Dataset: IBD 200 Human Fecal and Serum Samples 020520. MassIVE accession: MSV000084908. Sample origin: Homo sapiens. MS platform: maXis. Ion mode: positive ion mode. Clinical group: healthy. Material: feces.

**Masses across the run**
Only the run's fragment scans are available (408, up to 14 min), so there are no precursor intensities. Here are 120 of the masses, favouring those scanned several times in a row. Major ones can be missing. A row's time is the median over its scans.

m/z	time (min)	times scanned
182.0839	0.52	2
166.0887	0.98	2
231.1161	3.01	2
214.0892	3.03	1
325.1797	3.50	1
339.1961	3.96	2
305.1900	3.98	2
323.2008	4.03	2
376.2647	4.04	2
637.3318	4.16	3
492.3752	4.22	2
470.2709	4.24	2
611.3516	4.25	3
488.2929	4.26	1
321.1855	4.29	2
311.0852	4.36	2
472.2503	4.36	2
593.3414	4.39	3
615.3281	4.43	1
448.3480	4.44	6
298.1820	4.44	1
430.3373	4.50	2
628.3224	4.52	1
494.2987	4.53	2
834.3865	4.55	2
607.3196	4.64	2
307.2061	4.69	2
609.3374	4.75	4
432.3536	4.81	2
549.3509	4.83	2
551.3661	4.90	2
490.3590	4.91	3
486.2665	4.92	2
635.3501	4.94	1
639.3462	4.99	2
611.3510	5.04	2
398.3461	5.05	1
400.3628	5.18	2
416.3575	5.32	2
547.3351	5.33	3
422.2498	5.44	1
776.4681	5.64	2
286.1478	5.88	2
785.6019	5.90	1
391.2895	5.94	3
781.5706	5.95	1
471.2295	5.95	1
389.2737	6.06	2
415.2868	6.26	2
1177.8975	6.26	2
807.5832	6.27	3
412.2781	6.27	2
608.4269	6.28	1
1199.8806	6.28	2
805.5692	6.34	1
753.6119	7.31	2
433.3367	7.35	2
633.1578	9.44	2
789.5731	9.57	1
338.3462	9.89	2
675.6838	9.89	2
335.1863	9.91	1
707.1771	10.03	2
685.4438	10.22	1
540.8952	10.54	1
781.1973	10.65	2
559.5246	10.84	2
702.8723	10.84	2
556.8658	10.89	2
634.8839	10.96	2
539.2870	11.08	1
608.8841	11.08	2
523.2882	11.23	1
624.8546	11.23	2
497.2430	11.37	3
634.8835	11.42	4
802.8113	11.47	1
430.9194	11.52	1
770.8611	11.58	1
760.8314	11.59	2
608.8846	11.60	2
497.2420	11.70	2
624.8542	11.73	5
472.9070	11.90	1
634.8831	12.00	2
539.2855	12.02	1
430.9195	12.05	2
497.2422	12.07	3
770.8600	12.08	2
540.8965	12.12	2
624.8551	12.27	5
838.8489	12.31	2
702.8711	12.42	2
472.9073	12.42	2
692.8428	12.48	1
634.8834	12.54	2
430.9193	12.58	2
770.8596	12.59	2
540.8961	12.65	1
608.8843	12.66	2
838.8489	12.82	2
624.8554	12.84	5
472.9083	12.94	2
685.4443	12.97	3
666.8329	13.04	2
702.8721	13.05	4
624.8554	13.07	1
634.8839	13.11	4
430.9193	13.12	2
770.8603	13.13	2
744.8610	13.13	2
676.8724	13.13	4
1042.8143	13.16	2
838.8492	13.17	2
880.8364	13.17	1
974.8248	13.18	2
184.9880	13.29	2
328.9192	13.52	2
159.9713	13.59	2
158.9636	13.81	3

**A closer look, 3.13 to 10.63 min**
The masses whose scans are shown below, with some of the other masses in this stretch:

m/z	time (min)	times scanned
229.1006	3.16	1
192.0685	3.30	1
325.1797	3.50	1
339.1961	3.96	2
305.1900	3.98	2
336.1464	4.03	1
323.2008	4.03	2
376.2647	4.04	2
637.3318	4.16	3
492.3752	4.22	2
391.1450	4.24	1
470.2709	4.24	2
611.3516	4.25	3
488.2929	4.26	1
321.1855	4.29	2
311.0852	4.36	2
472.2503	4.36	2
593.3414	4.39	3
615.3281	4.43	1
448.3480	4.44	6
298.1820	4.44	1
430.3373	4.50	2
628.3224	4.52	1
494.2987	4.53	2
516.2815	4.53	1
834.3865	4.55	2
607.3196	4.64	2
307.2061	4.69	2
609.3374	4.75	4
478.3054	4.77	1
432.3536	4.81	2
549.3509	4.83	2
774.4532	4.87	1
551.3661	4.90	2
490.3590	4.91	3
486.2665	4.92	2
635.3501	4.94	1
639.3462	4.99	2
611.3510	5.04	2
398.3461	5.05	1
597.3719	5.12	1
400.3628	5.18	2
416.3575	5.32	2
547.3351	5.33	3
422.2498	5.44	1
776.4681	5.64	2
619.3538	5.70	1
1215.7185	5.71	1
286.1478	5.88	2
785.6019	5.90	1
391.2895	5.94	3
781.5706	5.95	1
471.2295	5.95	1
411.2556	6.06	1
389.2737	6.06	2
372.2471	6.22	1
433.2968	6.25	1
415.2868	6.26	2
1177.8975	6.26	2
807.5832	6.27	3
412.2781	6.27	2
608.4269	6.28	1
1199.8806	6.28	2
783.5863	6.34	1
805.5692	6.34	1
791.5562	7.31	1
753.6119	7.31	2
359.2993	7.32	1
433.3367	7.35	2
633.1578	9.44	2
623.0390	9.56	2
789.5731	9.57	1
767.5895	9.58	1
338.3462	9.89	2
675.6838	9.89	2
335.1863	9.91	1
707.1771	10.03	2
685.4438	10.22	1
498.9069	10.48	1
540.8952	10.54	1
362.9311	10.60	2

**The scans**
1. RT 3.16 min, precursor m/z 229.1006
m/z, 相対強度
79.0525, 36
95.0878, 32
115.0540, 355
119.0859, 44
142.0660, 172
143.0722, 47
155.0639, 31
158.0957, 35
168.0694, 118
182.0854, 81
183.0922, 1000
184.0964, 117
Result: [M+H]+ of C13H12N2O2, probably CC1=NC(C(=O)O)Cc2c1[nH]c1ccccc21.
Structure candidates for C13H12N2O2 [M+H]+, most likely first: CC1=NC(C(=O)O)Cc2c1[nH]c1ccccc21, p=71% | something else, p=29%

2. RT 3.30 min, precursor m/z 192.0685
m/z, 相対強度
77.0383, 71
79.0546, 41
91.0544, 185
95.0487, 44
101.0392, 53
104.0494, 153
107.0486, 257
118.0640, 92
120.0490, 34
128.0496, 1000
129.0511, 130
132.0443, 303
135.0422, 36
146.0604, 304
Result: Reads as calcium adduct ion (CaC7H12N4+).

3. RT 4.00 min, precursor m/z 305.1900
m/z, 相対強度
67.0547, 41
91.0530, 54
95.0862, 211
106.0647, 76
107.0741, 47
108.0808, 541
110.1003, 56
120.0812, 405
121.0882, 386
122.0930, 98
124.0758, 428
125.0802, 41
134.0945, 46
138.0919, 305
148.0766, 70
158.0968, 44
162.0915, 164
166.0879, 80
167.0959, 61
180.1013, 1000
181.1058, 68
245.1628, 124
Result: Tentative composition C17H25N2O3+.

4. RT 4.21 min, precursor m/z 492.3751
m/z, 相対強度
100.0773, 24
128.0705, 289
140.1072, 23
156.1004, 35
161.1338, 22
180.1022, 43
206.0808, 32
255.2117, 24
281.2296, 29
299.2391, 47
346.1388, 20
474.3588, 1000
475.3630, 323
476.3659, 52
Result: Likely formula C29H49NO5 ([M+H]+, ion C29H50NO5+). Likely class: Steroids and steroid derivatives.

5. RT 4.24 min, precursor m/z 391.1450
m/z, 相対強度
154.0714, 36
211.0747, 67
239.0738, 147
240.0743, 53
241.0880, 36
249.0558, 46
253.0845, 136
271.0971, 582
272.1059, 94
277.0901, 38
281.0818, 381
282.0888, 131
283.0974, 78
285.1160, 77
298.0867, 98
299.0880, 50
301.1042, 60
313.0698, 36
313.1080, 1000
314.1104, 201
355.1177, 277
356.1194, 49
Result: Reads as metal adduct ion.

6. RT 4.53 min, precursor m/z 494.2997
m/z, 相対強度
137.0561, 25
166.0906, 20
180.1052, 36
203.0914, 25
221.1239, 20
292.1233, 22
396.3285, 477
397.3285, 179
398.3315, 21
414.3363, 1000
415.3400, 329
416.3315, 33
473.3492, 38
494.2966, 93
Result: Likely formula C27H43NO5S ([M+H]+, ion C27H44NO5S+).

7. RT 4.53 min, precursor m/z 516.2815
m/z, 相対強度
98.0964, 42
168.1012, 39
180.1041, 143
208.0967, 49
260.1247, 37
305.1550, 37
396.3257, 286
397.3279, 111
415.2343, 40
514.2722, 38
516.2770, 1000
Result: Appears at about the same time as scan 6, and the two masses fit one molecule, C27H43NO5S, as [M+H]+ there and [M+Na]+ here. The ion is then C27H43NNaO5S+.

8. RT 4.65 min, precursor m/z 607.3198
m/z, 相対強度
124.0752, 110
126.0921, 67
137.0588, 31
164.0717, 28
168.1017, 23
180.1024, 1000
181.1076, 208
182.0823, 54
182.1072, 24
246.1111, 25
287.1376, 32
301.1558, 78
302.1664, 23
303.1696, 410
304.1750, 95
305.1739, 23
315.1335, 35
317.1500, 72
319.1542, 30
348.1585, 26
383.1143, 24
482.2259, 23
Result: Tentative composition C33H43N4O7+. Likely class: Tetrapyrroles and derivatives.

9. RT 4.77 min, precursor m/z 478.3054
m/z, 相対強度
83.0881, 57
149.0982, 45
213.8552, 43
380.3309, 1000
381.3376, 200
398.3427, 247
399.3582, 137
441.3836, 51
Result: Assigned ions: 398.3427 C27H44NO+, 380.3309 C27H42N+, 149.0982 C7H17OS+. Tentative composition C27H44NO4S+. Likely class: Steroids and steroid derivatives.

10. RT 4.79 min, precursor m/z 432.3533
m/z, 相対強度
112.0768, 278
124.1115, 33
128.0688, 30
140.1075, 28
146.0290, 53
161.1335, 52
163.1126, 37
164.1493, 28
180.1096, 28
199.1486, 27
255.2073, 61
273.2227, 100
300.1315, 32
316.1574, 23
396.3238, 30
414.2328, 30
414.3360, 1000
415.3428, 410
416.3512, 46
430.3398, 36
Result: [M+H]+ of C27H45NO3; a weak lead is CC1CNC2C(C)C3C(CC4C5CCC6CC(O)CCC6(C)C5CCC43C)OC2(O)C1 or something close to it. Likely class: Steroids and steroid derivatives.
Structure candidates for C27H45NO3 [M+H]+, most likely first: CC1CNC2C(C)C3C(CC4C5CCC6CC(O)CCC6(C)C5CCC43C)OC2(O)C1, p=35% | CC1CNC2(CC1O)OC1CC3C4CCC5CC(O)CCC5(C)C4CCC3(C)C1C2C, p=6% | Peimine, CC1CCC2N(C1)CC1C3CC4C(CC(O)C5CC(O)CCC54C)C3CCC1C2(C)O, p=3% | something else, p=56%

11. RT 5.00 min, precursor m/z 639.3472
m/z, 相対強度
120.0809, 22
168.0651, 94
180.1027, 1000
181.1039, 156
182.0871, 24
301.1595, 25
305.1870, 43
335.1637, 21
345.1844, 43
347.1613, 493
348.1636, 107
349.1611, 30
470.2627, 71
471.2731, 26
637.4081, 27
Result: Assigned ions: 470.2627 C26H36N3O5+, 180.1027 C10H14NO2+, 168.0651 C8H10NO3+. Likely formula C34H46N4O8 ([M+H]+, ion C34H47N4O8+). Likely class: Tetrapyrroles and derivatives.

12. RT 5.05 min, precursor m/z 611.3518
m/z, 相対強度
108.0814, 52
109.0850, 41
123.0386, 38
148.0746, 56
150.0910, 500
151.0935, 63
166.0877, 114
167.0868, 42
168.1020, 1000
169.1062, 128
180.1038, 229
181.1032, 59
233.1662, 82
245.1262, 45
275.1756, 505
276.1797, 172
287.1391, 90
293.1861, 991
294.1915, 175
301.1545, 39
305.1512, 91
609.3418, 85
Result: Likely formula C33H46N4O7 ([M+H]+, ion C33H47N4O7+). Likely class: Tetrapyrroles and derivatives.

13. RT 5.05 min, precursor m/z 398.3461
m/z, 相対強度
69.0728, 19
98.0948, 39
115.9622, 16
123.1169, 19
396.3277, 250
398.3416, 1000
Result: Tentative composition C27H44NO+. This scan alone may not settle the call.

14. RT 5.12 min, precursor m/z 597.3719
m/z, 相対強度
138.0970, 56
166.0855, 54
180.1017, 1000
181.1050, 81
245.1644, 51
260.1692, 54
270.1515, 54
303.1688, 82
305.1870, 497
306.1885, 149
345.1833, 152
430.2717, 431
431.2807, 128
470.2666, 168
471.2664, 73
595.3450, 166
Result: Tentative composition C33H49N4O6+. This scan alone may not settle the call.
Structure candidates for C33H48N4O6 [M+H]+, most likely first: Stercobilinogen, CCC1C(=O)NC(Cc2[nH]c(Cc3[nH]c(CC4NC(=O)C(C)C4CC)c(C)c3CCC(=O)O)c(CCC(=O)O)c2C)C1C, p=37% | something else, p=63%

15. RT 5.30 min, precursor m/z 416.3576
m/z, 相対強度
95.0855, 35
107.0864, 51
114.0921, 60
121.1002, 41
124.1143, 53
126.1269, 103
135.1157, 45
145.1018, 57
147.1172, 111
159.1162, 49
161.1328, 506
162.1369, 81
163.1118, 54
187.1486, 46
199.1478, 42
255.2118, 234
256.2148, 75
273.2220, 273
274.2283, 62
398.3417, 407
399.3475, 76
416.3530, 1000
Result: Assigned product ions: 398.3417 C27H44NO+, 161.1328 C12H17+. [M+H]+ of C27H45NO2, probably Tomatidine, CC1CCC2(NC1)OC1CC3C4CCC5CC(O)CCC5(C)C4CCC3(C)C1C2C. Likely class: Steroids and steroid derivatives.
Structure candidates for C27H45NO2 [M+H]+, most likely first: Tomatidine, CC1CCC2(NC1)OC1CC3C4CCC5CC(O)CCC5(C)C4CCC3(C)C1C2C, p=88% | something else, p=12%

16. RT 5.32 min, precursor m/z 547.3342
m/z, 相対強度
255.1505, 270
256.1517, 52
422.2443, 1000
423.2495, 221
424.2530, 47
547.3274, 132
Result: Likely formula C32H42N4O4 ([M+H]+, ion C32H43N4O4+). Likely class: Tetrapyrroles and derivatives.

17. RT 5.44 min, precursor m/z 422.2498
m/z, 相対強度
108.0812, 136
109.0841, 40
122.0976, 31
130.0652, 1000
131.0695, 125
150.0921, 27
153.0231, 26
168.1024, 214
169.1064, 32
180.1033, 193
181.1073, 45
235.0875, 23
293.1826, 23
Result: Assigned ions: 168.1024 C9H14NO2+, 130.0652 C9H8N+. Likely formula C25H31N3O3 ([M+H]+, ion C25H32N3O3+).

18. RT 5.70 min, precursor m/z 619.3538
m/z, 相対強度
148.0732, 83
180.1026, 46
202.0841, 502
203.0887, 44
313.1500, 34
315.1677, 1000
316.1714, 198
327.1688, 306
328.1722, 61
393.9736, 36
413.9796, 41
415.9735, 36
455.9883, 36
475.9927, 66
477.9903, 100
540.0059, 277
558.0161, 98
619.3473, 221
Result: [M+Na]+ of C33H48N4O6, probably Stercobilinogen, CCC1C(=O)NC(Cc2[nH]c(Cc3[nH]c(CC4NC(=O)C(C)C4CC)c(C)c3CCC(=O)O)c(CCC(=O)O)c2C)C1C.
Structure candidates for C33H48N4O6 [M+Na]+, most likely first: Stercobilinogen, CCC1C(=O)NC(Cc2[nH]c(Cc3[nH]c(CC4NC(=O)C(C)C4CC)c(C)c3CCC(=O)O)c(CCC(=O)O)c2C)C1C, p=71% | something else, p=29%

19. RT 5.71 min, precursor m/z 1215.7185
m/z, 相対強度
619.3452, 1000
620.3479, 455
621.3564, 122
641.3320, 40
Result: Elutes with scan 18, and the two masses fit one molecule, C33H48N4O6, as [M+Na]+ there and [2M+Na]+ here. So this ion is probably C66H96N8NaO12+.

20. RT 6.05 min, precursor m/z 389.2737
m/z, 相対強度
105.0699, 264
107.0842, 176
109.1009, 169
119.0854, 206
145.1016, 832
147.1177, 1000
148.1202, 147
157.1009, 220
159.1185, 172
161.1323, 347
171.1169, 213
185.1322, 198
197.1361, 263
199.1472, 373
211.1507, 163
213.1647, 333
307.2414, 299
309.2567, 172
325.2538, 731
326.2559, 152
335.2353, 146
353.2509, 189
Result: Neutral losses: 2 H2O to 353.2509, CH2O2 + H2O to 325.2538. Fragment formulas: 325.2538 C23H33O+, 213.1647 C16H21+, 199.1472 C15H19+, 161.1323 C12H17+, 147.1177 C11H15+, 145.1016 C11H13+. Tentatively 3,12-Diketocholanic acid, CC(CCC(=O)O)C1CCC2C3CCC4CC(=O)CCC4(C)C3CC(=O)C12C (C24H36O4, [M+H]+). Likely class: Steroids and steroid derivatives.
Structure candidates for C24H36O4 [M+H]+, most likely first: 3,12-Diketocholanic acid, CC(CCC(=O)O)C1CCC2C3CCC4CC(=O)CCC4(C)C3CC(=O)C12C, p=68% | 7,12-Dioxo-5beta-cholan-24-oic acid, CC(CCC(=O)O)C1CCC2C3C(=O)CC4CCCCC4(C)C3CC(=O)C12C, p=3% | something else, p=29%

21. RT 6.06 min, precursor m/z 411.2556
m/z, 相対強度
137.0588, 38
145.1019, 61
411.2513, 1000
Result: Elutes with scan 20, and the two masses fit one molecule, C24H36O4, as [M+H]+ there and [M+Na]+ here. The ion is then C24H36NaO4+.

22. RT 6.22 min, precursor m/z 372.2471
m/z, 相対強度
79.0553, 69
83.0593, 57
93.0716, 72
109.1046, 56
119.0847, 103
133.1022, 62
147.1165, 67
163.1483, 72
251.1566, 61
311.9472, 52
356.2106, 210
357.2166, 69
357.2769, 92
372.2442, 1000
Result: [M]+ of C25H30N3; a weak lead is Gentian violet cation, CN(C)c1ccc(C(=C2C=CC(=[N+](C)C)C=C2)c2ccc(N(C)C)cc2)cc1 or something close to it.
Structure candidates for C25H30N3 [M]+, most likely first: Gentian violet cation, CN(C)c1ccc(C(=C2C=CC(=[N+](C)C)C=C2)c2ccc(N(C)C)cc2)cc1, p=40% | something else, p=60%

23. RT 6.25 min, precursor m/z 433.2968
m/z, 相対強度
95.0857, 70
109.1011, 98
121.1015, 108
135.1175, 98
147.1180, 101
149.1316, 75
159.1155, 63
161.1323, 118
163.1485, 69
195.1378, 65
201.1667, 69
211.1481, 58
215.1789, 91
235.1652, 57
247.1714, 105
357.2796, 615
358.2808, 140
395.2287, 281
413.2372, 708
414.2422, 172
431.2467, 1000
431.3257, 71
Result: Tentative composition C24H42NaO5+. Another ion of the same compound would help confirm this. Some main peaks are unassigned, so the spectrum may be mixed.

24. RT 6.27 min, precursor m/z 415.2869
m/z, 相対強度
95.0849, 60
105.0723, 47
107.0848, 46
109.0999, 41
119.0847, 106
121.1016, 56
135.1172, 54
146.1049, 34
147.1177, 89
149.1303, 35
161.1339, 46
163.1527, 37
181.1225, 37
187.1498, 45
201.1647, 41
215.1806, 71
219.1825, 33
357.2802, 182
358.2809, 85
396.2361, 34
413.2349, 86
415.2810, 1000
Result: Likely formula C24H40O4 ([M+Na]+, ion C24H40NaO4+). This scan alone may not settle the call.
Structure candidates for C24H40O4 [M+Na]+, most likely first: Deoxycholic acid, CC(CCC(=O)O)C1CCC2C3CCC4CC(O)CCC4(C)C3CC(O)C12C, p=27% | CC(CCC(=O)O)C1CCC2C3CCC4CC(O)CCC4(C)C3C(O)CC12C, p=6% | ChenoDeoxyCholic acid, CC(CCC(=O)O)C1CCC2C3C(O)CC4CC(O)CCC4(C)C3CCC12C, p=5% | something else, p=62%

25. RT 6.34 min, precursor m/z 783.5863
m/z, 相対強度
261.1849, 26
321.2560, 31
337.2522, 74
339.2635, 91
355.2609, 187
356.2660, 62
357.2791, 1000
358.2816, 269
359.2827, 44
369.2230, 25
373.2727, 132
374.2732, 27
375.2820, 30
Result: Peaks explained: 373.2727 C24H37O3+, 357.2791 C24H37O2+, 355.2609 C24H35O2+. [M+H]+ of C48H78O8; a weak lead is CC(CCC(=O)O)C1CCC2C3C(O)CC4CC(OC(=O)CCC(C)C5CCC6C7C(O)CC8CC(O)CCC8(C)C7CC(O)C56C)CCC4(C)C3CCC12C or something close to it.
Structure candidates for C48H78O8 [M+H]+, most likely first: CC(CCC(=O)O)C1CCC2C3C(O)CC4CC(OC(=O)CCC(C)C5CCC6C7C(O)CC8CC(O)CCC8(C)C7CC(O)C56C)CCC4(C)C3CCC12C, p=38% | CC(CCC(=O)OC1CCC2(C)C(C1)CC(O)C1C2CC(O)C2(C)C(C(C)CCC(=O)O)CCC12)C1CCC2C3CCC4CC(O)CCC4(C)C3CC(O)C12C, p=10% | CC(CCC(=O)OC1CCC2(C)C(C1)CC(O)C1C2CC(O)C2(C)C(C(C)CCC(=O)O)CCC12)C1CCC2C3C(O)CC4CC(O)CCC4(C)C3CCC12C, p=7% | something else, p=45%

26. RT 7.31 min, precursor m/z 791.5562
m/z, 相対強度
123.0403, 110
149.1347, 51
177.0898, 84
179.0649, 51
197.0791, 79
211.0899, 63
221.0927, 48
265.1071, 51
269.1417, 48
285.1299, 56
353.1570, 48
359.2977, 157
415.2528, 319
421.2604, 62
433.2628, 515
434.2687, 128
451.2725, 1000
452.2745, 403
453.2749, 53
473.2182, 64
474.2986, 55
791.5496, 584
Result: Tentative composition C48H80KO6+. Another ion of the same compound would help confirm this. Some main peaks are unassigned, so the spectrum may be mixed.

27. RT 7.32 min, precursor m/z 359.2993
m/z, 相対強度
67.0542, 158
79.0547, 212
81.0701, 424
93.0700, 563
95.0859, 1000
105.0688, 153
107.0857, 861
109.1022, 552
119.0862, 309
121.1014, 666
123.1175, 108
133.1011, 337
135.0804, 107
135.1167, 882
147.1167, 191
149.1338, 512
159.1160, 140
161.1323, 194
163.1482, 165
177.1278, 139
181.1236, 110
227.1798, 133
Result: Tentatively Lithocholic acid, CC(CCC(=O)O)C1CCC2C3CCC4CC(O)CCC4(C)C3CCC12C (C24H40O3, [M+H-H2O]+). Likely class: Steroids and steroid derivatives.
Structure candidates for C24H40O3 [M+H-H2O]+, most likely first: Lithocholic acid, CC(CCC(=O)O)C1CCC2C3CCC4CC(O)CCC4(C)C3CCC12C, p=60% | CC(CCC(=O)O)C1CCC2C3CCC4CCCC(O)C4(C)C3CCC12C, p=4% | 7alpha-Hydroxy-5beta-cholan-24-oic Acid, CC(CCC(=O)O)C1CCC2C3C(O)CC4CCCCC4(C)C3CCC12C, p=3% | something else, p=33%

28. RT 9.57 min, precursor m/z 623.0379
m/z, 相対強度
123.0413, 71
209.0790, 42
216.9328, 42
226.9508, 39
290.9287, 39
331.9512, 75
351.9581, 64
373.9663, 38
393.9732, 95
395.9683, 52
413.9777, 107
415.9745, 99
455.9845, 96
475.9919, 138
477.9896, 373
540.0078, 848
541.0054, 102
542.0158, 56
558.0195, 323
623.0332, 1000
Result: Reads as inorganic or metal-containing ion. This scan alone may not settle the call.

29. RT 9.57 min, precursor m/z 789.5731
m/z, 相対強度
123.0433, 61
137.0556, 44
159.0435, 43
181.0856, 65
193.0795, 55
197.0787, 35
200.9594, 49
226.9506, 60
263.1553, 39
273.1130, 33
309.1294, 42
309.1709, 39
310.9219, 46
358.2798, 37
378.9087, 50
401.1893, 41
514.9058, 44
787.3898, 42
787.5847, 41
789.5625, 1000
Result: Tentative composition C48H78NaO7+. Another ion of the same compound would help confirm this.

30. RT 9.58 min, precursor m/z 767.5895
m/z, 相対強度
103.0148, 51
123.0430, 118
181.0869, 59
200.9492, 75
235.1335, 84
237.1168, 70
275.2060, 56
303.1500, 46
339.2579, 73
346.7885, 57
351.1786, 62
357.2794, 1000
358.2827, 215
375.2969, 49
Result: Tentative composition C48H79O7+. This scan alone may not settle the call.
Structure candidates for C48H78O7 [M+H]+, most likely first: CC(CCC(=O)OC1CCC2(C)C(C1)CC(O)C1C2CCC2(C)C(C(C)CCC(=O)O)CCC12)C1CCC2C3C(O)CC4CC(O)CCC4(C)C3CCC12C, p=7% | CC(CCC(=O)OC1CCC2(C)C(CCC3C2CC(O)C2(C)C(C(C)CCC(=O)O)CCC32)C1)C1CCC2C3CCC4CC(O)CCC4(C)C3CC(O)C12C, p=5% | something else, p=88%

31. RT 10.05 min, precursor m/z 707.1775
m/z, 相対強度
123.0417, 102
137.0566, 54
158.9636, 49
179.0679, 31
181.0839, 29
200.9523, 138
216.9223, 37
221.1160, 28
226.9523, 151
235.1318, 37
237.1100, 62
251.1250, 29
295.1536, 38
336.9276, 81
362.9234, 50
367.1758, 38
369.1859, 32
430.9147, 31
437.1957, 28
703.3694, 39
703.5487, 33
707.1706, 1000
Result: Tentative composition C30H36NaO18+. Another ion of the same compound would help confirm this.

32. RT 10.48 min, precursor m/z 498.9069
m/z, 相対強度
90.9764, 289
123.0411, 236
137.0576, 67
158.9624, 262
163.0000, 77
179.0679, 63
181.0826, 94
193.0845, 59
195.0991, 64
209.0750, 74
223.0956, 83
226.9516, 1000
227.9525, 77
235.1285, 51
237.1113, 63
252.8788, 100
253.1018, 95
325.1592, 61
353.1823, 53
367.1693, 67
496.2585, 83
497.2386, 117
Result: Reads as salt cluster ion (C7H7O14Na8+).

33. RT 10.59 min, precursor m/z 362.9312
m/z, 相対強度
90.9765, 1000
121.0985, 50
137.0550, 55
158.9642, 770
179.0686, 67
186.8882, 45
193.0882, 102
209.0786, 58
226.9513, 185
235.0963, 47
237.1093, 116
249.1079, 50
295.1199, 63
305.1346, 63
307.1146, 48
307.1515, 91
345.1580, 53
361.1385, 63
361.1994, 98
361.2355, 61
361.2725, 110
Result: Reads as inorganic or metal-containing ion.

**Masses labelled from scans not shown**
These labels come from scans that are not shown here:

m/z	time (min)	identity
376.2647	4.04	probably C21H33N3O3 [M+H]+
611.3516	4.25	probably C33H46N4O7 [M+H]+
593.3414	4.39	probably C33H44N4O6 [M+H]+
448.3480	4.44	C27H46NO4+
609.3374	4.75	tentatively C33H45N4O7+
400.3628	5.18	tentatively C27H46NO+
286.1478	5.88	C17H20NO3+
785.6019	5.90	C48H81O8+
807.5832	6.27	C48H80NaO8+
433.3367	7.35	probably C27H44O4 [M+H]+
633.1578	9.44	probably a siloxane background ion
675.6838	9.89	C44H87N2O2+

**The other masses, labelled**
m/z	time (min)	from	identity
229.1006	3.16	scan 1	likely CC1=NC(C(=O)O)Cc2c1[nH]c1ccccc21, C13H12N2O2 [M+H]+
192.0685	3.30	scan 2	probably a calcium adduct ion
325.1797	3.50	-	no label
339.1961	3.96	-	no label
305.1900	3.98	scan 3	tentatively C17H25N2O3+
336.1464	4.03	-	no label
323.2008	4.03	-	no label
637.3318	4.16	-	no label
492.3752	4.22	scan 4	probably C29H49NO5 [M+H]+
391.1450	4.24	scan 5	probably a metal adduct ion
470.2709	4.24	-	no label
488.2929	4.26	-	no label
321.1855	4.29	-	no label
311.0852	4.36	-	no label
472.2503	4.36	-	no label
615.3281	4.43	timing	probably [M+Na]+ of the molecule that gives 593.3414 (C33H44N4O6)
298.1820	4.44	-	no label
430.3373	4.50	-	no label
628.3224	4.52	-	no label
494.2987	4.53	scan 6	probably C27H43NO5S [M+H]+
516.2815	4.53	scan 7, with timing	probably [M+Na]+ of the molecule that gives 494.2987 (C27H43NO5S)
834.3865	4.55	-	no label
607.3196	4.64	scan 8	tentatively C33H43N4O7+
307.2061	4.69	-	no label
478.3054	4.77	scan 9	tentatively C27H44NO4S+
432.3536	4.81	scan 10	tentatively CC1CNC2C(C)C3C(CC4C5CCC6CC(O)CCC6(C)C5CCC43C)OC2(O)C1 or an isomer, C27H45NO3 [M+H]+
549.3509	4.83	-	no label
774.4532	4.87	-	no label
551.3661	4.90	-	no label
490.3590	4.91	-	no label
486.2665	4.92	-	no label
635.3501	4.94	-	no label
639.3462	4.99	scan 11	probably C34H46N4O8 [M+H]+
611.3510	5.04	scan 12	probably C33H46N4O7 [M+H]+
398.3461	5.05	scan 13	tentatively C27H44NO+
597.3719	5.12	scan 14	tentatively C33H49N4O6+
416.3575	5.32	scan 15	likely Tomatidine, C27H45NO2 [M+H]+
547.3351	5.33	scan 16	probably C32H42N4O4 [M+H]+
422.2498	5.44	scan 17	probably C25H31N3O3 [M+H]+
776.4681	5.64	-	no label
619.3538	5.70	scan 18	likely Stercobilinogen, C33H48N4O6 [M+Na]+
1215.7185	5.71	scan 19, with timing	probably [2M+Na]+ of the molecule that gives 619.3538 (likely Stercobilinogen)
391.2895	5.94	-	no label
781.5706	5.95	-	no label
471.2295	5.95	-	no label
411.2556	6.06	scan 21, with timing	probably [M+Na]+ of the molecule that gives 389.2737 (tentatively 3,12-Diketocholanic acid)
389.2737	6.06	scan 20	tentatively 3,12-Diketocholanic acid, C24H36O4 [M+H]+
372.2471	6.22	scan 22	tentatively Gentian violet cation or an isomer, C25H30N3 [M]+, usually a lab contaminant
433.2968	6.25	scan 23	tentatively C24H42NaO5+ (the spectrum may be mixed)
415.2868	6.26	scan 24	probably C24H40O4 [M+Na]+
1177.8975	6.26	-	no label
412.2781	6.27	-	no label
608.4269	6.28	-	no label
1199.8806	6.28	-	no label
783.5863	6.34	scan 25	tentatively CC(CCC(=O)O)C1CCC2C3C(O)CC4CC(OC(=O)CCC(C)C5CCC6C7C(O)CC8CC(O)CCC8(C)C7CC(O)C56C)CCC4(C)C3CCC12C or an isomer, C48H78O8 [M+H]+
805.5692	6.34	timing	probably [M+Na]+ of the molecule that gives 783.5863 (C48H78O8)
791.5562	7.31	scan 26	tentatively C48H80KO6+ (the spectrum may be mixed)
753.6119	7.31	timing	probably [2M+H]+ of the molecule that gives 359.2993 (tentatively Lithocholic acid)
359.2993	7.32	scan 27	tentatively Lithocholic acid, C24H40O3 [M+H-H2O]+
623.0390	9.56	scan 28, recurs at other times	probably an inorganic or metal-containing ion (perhaps background, or a peak's tail)
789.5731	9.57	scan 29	tentatively C48H78NaO7+
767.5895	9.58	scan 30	tentatively C48H79O7+
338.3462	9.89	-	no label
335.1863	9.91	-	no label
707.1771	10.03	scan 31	tentatively C30H36NaO18+
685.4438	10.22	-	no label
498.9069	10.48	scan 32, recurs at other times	probably a salt cluster ion (perhaps background, or a peak's tail)
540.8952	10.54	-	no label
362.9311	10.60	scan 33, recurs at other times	probably an inorganic or metal-containing ion (perhaps background, or a peak's tail)

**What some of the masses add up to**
- At 4.39 min, 2 masses probably come from one molecule, C33H44N4O6: 593.3414 [M+H]+ and 615.3281 [M+Na]+.
- At 4.53 min, 2 masses probably come from one molecule, C27H43NO5S: 494.2987 [M+H]+ and 516.2815 [M+Na]+.
- At 5.70 min, 2 masses probably come from one molecule, likely Stercobilinogen (C33H48N4O6): 619.3538 [M+Na]+ and 1215.7185 [2M+Na]+.
- At 6.06 min, 2 masses probably come from one molecule, tentatively 3,12-Diketocholanic acid (C24H36O4): 389.2737 [M+H]+ and 411.2556 [M+Na]+.
- At 6.34 min, 2 masses probably come from one molecule, tentatively CC(CCC(=O)O)C1CCC2C3C(O)CC4CC(OC(=O)CCC(C)C5CCC6C7C(O)CC8CC(O)CCC8(C)C7CC(O)C56C)CCC4(C)C3CCC12C or an isomer (C48H78O8): 783.5863 [M+H]+ and 805.5692 [M+Na]+.
- At 7.32 min, 2 masses probably come from one molecule, tentatively Lithocholic acid (C24H40O3): 359.2993 [M+H-H2O]+ and 753.6119 [2M+H]+.